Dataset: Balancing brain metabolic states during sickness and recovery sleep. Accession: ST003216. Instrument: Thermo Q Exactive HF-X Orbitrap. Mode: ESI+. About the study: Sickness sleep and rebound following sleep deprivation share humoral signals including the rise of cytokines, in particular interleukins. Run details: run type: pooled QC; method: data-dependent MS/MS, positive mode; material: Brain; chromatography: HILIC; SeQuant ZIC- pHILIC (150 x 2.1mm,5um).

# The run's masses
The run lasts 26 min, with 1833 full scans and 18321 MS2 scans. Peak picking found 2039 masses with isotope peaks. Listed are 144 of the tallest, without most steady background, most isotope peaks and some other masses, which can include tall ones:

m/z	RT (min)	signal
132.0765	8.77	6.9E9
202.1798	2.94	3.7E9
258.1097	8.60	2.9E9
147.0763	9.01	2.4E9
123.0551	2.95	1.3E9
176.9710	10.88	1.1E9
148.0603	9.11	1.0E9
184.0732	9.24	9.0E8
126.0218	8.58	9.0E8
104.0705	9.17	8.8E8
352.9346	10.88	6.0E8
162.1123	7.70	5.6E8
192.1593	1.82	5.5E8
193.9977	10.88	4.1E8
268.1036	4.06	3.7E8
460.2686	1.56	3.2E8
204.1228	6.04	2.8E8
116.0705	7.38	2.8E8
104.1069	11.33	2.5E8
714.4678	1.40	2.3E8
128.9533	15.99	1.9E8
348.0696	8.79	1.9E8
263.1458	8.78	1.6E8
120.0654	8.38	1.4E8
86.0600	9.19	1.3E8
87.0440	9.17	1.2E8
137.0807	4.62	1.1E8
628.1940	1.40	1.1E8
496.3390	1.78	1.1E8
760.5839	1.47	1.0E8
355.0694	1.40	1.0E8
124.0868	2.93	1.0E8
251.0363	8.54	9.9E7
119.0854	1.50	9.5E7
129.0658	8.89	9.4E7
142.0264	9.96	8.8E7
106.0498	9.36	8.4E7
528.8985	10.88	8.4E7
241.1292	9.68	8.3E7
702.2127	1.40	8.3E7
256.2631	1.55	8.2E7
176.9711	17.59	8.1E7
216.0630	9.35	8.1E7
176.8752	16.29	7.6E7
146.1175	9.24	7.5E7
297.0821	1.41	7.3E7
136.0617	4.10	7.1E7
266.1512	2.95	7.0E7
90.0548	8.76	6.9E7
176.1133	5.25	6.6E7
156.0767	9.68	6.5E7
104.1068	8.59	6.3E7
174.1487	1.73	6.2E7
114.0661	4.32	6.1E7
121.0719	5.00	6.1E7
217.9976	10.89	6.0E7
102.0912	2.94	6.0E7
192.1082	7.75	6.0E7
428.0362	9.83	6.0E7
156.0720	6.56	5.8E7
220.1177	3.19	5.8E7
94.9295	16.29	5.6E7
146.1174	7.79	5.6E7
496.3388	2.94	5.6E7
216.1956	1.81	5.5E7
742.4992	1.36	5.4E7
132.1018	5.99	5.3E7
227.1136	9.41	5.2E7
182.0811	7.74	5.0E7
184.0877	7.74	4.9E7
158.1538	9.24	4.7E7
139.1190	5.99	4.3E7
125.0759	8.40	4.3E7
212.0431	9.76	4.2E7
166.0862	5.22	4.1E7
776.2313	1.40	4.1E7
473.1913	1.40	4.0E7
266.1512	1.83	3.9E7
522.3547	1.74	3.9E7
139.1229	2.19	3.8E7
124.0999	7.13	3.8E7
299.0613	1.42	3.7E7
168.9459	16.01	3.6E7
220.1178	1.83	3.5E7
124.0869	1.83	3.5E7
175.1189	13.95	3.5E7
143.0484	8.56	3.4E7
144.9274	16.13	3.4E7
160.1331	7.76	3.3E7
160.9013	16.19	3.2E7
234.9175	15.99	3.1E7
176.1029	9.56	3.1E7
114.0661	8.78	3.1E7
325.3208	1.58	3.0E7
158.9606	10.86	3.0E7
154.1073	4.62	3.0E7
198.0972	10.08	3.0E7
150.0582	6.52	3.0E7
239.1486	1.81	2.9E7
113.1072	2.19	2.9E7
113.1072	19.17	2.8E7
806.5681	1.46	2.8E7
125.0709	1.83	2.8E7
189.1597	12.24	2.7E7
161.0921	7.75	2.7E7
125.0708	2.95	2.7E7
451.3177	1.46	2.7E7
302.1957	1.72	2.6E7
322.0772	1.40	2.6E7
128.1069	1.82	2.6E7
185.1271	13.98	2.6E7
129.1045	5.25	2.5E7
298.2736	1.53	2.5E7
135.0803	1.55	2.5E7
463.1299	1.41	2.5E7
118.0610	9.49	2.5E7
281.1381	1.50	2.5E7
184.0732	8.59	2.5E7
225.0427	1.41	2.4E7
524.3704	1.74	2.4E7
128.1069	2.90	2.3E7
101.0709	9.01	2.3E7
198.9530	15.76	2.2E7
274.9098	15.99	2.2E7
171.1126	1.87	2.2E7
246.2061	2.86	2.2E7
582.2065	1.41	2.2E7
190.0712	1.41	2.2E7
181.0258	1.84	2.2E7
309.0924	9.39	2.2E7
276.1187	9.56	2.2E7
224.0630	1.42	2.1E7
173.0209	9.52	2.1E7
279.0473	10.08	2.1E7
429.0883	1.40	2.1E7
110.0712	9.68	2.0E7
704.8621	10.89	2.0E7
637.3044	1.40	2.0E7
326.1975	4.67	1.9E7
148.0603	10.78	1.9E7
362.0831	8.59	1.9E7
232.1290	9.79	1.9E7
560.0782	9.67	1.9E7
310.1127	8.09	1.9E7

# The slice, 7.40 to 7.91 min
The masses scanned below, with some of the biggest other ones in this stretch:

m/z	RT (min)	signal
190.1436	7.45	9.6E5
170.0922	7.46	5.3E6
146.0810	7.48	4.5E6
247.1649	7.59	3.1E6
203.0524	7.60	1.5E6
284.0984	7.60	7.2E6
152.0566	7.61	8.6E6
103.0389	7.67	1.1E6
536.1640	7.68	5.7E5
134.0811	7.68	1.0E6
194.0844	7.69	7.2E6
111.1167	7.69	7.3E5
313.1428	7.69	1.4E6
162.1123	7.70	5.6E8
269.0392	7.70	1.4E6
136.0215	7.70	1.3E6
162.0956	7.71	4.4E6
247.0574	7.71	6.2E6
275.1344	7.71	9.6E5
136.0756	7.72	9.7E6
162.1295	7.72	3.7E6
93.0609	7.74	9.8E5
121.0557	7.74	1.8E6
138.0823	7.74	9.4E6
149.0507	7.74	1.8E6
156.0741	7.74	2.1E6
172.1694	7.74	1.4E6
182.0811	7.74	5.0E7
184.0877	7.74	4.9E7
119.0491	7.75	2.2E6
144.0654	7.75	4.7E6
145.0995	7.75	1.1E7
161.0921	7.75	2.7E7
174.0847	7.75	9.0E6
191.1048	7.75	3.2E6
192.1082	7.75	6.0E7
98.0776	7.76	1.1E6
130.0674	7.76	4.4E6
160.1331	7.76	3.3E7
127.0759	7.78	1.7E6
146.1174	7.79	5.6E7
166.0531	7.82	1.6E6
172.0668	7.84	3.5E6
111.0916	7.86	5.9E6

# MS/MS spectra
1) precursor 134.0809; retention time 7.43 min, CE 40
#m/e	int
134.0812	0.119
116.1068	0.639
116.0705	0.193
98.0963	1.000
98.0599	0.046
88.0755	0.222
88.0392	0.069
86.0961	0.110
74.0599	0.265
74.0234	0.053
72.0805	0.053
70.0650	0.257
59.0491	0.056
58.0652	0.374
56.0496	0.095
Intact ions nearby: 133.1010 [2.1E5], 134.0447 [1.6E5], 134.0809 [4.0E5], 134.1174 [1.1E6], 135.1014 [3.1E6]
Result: Likely formula C5H11NO3 ([M+H]+, ion C5H12NO3+). The spectrum may be mixed.

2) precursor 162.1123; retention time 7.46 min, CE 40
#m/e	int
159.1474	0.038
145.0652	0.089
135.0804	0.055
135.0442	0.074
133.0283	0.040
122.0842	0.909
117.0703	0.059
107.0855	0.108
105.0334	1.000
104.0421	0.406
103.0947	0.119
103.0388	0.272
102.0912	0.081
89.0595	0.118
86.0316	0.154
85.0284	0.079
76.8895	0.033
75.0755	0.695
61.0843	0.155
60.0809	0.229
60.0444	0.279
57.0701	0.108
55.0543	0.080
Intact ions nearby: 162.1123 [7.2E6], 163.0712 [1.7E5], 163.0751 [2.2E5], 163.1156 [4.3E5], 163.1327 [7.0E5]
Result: Ion formula C7H16NO3+; adduct and structure open. Much of the strong signal is not assigned to this ion.

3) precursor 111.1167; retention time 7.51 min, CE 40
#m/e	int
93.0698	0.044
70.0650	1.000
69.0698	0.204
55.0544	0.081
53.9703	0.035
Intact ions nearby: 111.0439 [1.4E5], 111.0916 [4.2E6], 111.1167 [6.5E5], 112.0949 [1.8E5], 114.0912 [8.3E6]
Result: By mass alone: 69.0698 C5H9+, 55.0544 C4H7+. No confident formula. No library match. The spectrum may be mixed.

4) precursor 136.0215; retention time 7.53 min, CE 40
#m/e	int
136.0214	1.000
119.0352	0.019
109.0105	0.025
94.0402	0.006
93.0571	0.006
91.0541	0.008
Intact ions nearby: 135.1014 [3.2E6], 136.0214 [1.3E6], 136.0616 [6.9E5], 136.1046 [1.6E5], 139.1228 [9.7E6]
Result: Ion formula C7H6NS+; adduct and structure open.

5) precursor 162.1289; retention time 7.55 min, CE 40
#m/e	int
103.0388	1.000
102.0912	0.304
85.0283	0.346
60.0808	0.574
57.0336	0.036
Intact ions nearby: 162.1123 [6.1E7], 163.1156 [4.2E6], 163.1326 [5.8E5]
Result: No confident formula. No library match. The spectrum may be mixed.

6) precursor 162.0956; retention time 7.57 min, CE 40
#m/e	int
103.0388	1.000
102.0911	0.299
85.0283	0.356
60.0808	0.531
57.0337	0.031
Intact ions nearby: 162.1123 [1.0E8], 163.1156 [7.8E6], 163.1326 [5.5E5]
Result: Best ion formula, uncertain: C6H13N2O3+. What was isolated is the M+1 isotope of that ion. Estimated probability 0.82. The spectrum may be mixed.

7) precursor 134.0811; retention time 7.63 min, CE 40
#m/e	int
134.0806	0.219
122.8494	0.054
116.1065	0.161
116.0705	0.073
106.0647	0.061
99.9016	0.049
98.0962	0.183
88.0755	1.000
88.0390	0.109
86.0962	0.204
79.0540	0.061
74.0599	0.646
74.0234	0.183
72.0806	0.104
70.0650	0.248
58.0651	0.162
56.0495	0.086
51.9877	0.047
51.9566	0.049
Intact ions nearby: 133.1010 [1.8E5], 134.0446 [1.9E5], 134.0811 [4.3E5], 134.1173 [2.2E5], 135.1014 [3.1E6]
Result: Level 3: related to the [M+H]+ ion of Bicine, O=C(O)CN(CCO)CCO, with -CH2O (-30.0106 Da). So [M+H]+ of C5H11NO3. Treat the relationship as a lead only.
Peak formulas, by exact mass: m/z 134.0806 C5H12NO3+ (precursor) | m/z 116.0705 C5H10NO2+ (loss of H2O) | m/z 88.0755 C4H10NO+ (loss of CH2O2) | m/z 74.0599 C3H8NO+ (loss of C2H4O2) | m/z 72.0806 C4H10N+ (loss of CH2O3) | m/z 70.0650 C4H8N+ (loss of CH2O2 + H2O) | m/z 58.0651 C3H8N+ (loss of C2H4O3) | m/z 56.0495 C3H6N+ (loss of C2H6O3)

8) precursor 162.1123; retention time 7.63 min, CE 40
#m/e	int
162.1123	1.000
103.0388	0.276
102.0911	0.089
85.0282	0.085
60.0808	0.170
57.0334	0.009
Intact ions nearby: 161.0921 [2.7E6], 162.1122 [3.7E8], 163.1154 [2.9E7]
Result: Ion formula C7H16NO3+; adduct and structure open. Estimated probability 1.00.
Peak formulas, by exact mass: m/z 162.1123 C7H16NO3+ (precursor) | m/z 103.0388 C4H7O3+ (loss of C3H9N) | m/z 102.0911 C5H12NO+ (loss of C2H4O2) | m/z 85.0282 C4H5O2+ | m/z 60.0808 C3H10N+

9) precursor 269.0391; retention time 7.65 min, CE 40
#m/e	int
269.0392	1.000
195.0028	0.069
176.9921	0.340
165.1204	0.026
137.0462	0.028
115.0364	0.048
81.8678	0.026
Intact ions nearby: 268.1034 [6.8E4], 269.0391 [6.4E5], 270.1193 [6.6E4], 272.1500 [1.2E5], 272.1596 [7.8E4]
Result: Likely formula C6H15O8P ([M+Na]+, ion C6H15NaO8P+). Estimated probability 0.97.
Peak formulas, by exact mass: m/z 269.0392 C6H15NaO8P+ (precursor) | m/z 195.0028 C3H9NaO6P+ (loss of C3H6O2) | m/z 176.9921 C3H7NaO5P+ (loss of C3H8O3) | m/z 115.0364 C3H8NaO3+
Ranked candidates for C6H15O8P [M+Na]+: glycero-3-phospho-(1'-glycerol), O=P(O)(OCC(O)CO)OCC(O)CO 0.51 | bis(1,3-dihydroxypropan-2-yl) hydrogen phosphate, O=P(O)(OC(CO)CO)OC(CO)CO 0.07 | O=P(O)(OCC(O)CO)OC(CO)CO 0.04 | other 0.38

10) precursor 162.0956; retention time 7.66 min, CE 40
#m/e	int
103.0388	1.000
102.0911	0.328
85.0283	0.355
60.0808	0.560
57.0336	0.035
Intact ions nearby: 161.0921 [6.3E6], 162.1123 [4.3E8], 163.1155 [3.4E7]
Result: Best ion formula, uncertain: C6H13N2O3+. What was isolated is the M+1 isotope of that ion. Estimated probability 0.77. The spectrum may be mixed.

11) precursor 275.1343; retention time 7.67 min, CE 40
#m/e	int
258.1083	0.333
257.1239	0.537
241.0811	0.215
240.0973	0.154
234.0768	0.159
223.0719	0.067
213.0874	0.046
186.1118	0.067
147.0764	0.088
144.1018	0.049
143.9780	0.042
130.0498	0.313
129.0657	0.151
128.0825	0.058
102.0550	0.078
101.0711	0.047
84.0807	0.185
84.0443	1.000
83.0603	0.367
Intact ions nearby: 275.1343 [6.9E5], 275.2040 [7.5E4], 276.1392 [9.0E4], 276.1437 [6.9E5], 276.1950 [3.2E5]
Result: Likely formula C10H18N4O5 ([M+H]+, ion C10H19N4O5+). Estimated probability 0.98. Likely class: Carboxylic acids and derivatives.
Peak formulas, by exact mass: m/z 258.1083 C10H16N3O5+ (loss of NH3) | m/z 257.1239 C10H17N4O4+ (loss of H2O) | m/z 240.0973 C10H14N3O4+ (loss of H2O + NH3) | m/z 213.0874 C9H13N2O4+ (loss of CH6N2O) | m/z 186.1118 C9H16NO3+ (loss of CH3N3O2) | m/z 147.0764 C5H11N2O3+ | m/z 144.1018 C7H14NO2+ | m/z 130.0498 C5H8NO3+ | m/z 129.0657 C5H9N2O2+ | m/z 128.0825 C5H10N3O+ | m/z 102.0550 C4H8NO2+ | m/z 101.0711 C4H9N2O+ | m/z 84.0807 C5H10N+ | m/z 84.0443 C4H6NO+ | m/z 83.0603 C4H7N2+
Ranked candidates for C10H18N4O5 [M+H]+: H-Gln-Gln-OH, NC(=O)CCC(N)C(=O)NC(CCC(N)=O)C(=O)O 0.17 | Glutaminyl-Gamma-glutamate, NC(=O)CCC(N)C(=O)NC(=O)CCC(N)C(=O)O 0.03 | other 0.80

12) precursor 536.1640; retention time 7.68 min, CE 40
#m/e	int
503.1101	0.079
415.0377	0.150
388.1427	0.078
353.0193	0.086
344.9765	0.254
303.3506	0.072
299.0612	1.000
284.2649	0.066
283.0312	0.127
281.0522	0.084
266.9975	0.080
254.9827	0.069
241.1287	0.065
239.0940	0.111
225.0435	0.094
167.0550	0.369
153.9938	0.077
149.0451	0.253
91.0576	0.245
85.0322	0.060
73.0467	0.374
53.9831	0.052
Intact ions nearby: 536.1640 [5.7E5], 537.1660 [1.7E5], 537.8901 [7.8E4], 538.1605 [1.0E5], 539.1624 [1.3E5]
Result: Reads as siloxane background ion. Estimated probability 0.95.

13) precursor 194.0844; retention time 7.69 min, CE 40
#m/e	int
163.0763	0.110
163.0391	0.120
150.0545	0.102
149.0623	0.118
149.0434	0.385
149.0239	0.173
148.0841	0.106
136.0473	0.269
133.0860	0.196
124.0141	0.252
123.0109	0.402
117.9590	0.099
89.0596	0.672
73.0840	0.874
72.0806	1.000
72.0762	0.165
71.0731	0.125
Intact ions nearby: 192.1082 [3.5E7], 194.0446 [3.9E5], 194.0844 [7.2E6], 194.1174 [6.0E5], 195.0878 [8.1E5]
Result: Best ion formula, uncertain: C7H16NO3S+. This scan alone may not settle the call. Much of the strong signal is not assigned to this ion.

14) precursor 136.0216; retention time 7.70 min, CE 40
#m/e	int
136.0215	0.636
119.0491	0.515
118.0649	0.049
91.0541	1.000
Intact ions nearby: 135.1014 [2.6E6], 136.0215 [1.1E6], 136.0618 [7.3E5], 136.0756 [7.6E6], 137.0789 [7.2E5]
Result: Best ion formula, uncertain: C7H6NS+. The spectrum may be mixed.

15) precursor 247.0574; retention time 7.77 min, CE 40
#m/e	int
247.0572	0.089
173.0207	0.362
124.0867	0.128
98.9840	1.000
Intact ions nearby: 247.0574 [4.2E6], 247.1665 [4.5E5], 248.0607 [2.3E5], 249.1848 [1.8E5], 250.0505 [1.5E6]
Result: Appears at about the same time as scan 9, and the two masses fit one molecule, C6H15O8P, as [M+Na]+ there and [M+H]+ here. [M+H]+ of C6H15O8P, probably glycero-3-phospho-(1'-glycerol), O=P(O)(OCC(O)CO)OCC(O)CO. Estimated probability 0.72.
Peak formulas, by exact mass: m/z 247.0572 C6H16O8P+ (precursor) | m/z 173.0207 C3H10O6P+ (loss of C3H6O2) | m/z 98.9840 H4O4P+
Ranked candidates for C6H15O8P [M+H]+: glycero-3-phospho-(1'-glycerol), O=P(O)(OCC(O)CO)OCC(O)CO 0.72 | O=P(O)(OCC(O)CO)OC(CO)CO 0.04 | other 0.24

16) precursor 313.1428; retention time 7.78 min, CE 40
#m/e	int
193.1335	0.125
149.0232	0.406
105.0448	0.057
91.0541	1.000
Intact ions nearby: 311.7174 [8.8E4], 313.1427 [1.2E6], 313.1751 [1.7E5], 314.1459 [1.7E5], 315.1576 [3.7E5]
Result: [M+H]+ of C19H20O4; probably Benzyl butyl phthalate, CCCCOC(=O)c1ccccc1C(=O)OCc1ccccc1 or a near isomer. Estimated probability 0.85. Likely class: Benzene and substituted derivatives.
Peak formulas, by exact mass: m/z 149.0232 C8H5O3+ | m/z 91.0541 C7H7+

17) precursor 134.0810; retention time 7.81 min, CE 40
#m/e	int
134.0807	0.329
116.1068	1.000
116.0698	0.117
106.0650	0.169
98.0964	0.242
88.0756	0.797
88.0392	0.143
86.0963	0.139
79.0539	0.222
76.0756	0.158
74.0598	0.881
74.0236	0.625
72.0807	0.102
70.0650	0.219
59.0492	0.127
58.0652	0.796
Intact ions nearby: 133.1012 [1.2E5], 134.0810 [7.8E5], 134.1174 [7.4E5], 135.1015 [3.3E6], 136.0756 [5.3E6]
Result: Ion formula C5H12NO3+; adduct and structure open. Another ion of the same compound would help confirm this. Estimated probability 0.98. The spectrum may be mixed.
Peak formulas, by exact mass: m/z 134.0807 C5H12NO3+ (precursor) | m/z 116.0698 C5H10NO2+ (loss of H2O) | m/z 88.0756 C4H10NO+ (loss of CH2O2) | m/z 88.0392 C3H6NO2+ (loss of C2H6O) | m/z 76.0756 C3H10NO+ (loss of C2H2O2) | m/z 74.0598 C3H8NO+ (loss of C2H4O2) | m/z 74.0236 C2H4NO2+ (loss of C3H8O) | m/z 72.0807 C4H10N+ (loss of CH2O3) | m/z 70.0650 C4H8N+ (loss of CH2O2 + H2O) | m/z 59.0492 C3H7O+ (loss of C2H5NO2) | m/z 58.0652 C3H8N+ (loss of C2H4O3)

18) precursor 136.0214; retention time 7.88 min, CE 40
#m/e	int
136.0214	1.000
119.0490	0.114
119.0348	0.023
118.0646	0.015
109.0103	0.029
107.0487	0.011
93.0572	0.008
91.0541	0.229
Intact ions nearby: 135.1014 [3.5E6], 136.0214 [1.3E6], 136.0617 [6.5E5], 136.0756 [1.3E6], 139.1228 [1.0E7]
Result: Best ion formula, uncertain: C7H6NS+. The spectrum may be mixed.

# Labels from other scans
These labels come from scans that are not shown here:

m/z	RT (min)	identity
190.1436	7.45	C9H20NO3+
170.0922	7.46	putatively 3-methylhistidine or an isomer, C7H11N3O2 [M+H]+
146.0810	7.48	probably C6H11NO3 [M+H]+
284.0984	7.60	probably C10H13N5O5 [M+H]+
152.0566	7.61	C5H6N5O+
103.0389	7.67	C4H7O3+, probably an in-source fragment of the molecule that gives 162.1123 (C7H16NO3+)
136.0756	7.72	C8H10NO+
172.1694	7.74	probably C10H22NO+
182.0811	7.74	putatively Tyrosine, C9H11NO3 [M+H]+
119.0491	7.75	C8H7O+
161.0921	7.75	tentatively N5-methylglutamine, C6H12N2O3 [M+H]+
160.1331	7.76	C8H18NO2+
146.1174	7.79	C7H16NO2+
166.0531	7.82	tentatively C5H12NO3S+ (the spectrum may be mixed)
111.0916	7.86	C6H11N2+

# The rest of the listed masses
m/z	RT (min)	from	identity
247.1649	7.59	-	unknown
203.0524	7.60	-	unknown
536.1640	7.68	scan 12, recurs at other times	probably a siloxane background ion (perhaps background, or a peak's tail)
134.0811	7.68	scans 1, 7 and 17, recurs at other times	probably C5H11NO3 [M+H]+ (the spectrum may be mixed) (perhaps background, or a peak's tail)
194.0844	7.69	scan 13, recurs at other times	tentatively C7H16NO3S+ (the spectrum may be mixed) (perhaps background, or a peak's tail)
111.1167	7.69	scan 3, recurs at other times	unknown (perhaps background, or a peak's tail)
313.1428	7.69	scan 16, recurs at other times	likely Benzyl butyl phthalate or an isomer, C19H20O4 [M+H]+, usually a lab contaminant (perhaps background, or a peak's tail)
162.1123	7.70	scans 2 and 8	probably C7H16NO3+ (the spectrum may be mixed)
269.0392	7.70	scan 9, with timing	probably [M+Na]+ of the molecule that gives 247.0574 (likely glycero-3-phospho-(1'-glycerol))
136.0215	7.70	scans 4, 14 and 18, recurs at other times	probably C7H6NS+ (perhaps background, or a peak's tail)
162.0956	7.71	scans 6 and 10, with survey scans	probably an isotope peak of 161.0921
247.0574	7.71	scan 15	likely glycero-3-phospho-(1'-glycerol), C6H15O8P [M+H]+
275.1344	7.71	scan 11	probably C10H18N4O5 [M+H]+
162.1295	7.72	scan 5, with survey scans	probably an isotope peak of 160.1331
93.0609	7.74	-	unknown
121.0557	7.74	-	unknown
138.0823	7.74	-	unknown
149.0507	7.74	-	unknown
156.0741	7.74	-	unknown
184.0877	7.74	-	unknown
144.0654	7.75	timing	probably [M+H-NH3]+ of the molecule that gives 161.0921 (tentatively N5-methylglutamine)
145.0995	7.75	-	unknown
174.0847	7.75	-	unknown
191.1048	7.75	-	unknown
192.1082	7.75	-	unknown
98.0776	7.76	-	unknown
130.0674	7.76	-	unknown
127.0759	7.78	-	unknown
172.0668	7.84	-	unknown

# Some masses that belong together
- At 7.71 min, 2 masses probably come from one molecule, likely glycero-3-phospho-(1'-glycerol) (C6H15O8P): 247.0574 [M+H]+ and 269.0392 [M+Na]+.
- At 7.75 min, 2 masses probably come from one molecule, tentatively N5-methylglutamine (C6H12N2O3): 161.0921 [M+H]+ and 144.0654 [M+H-NH3]+.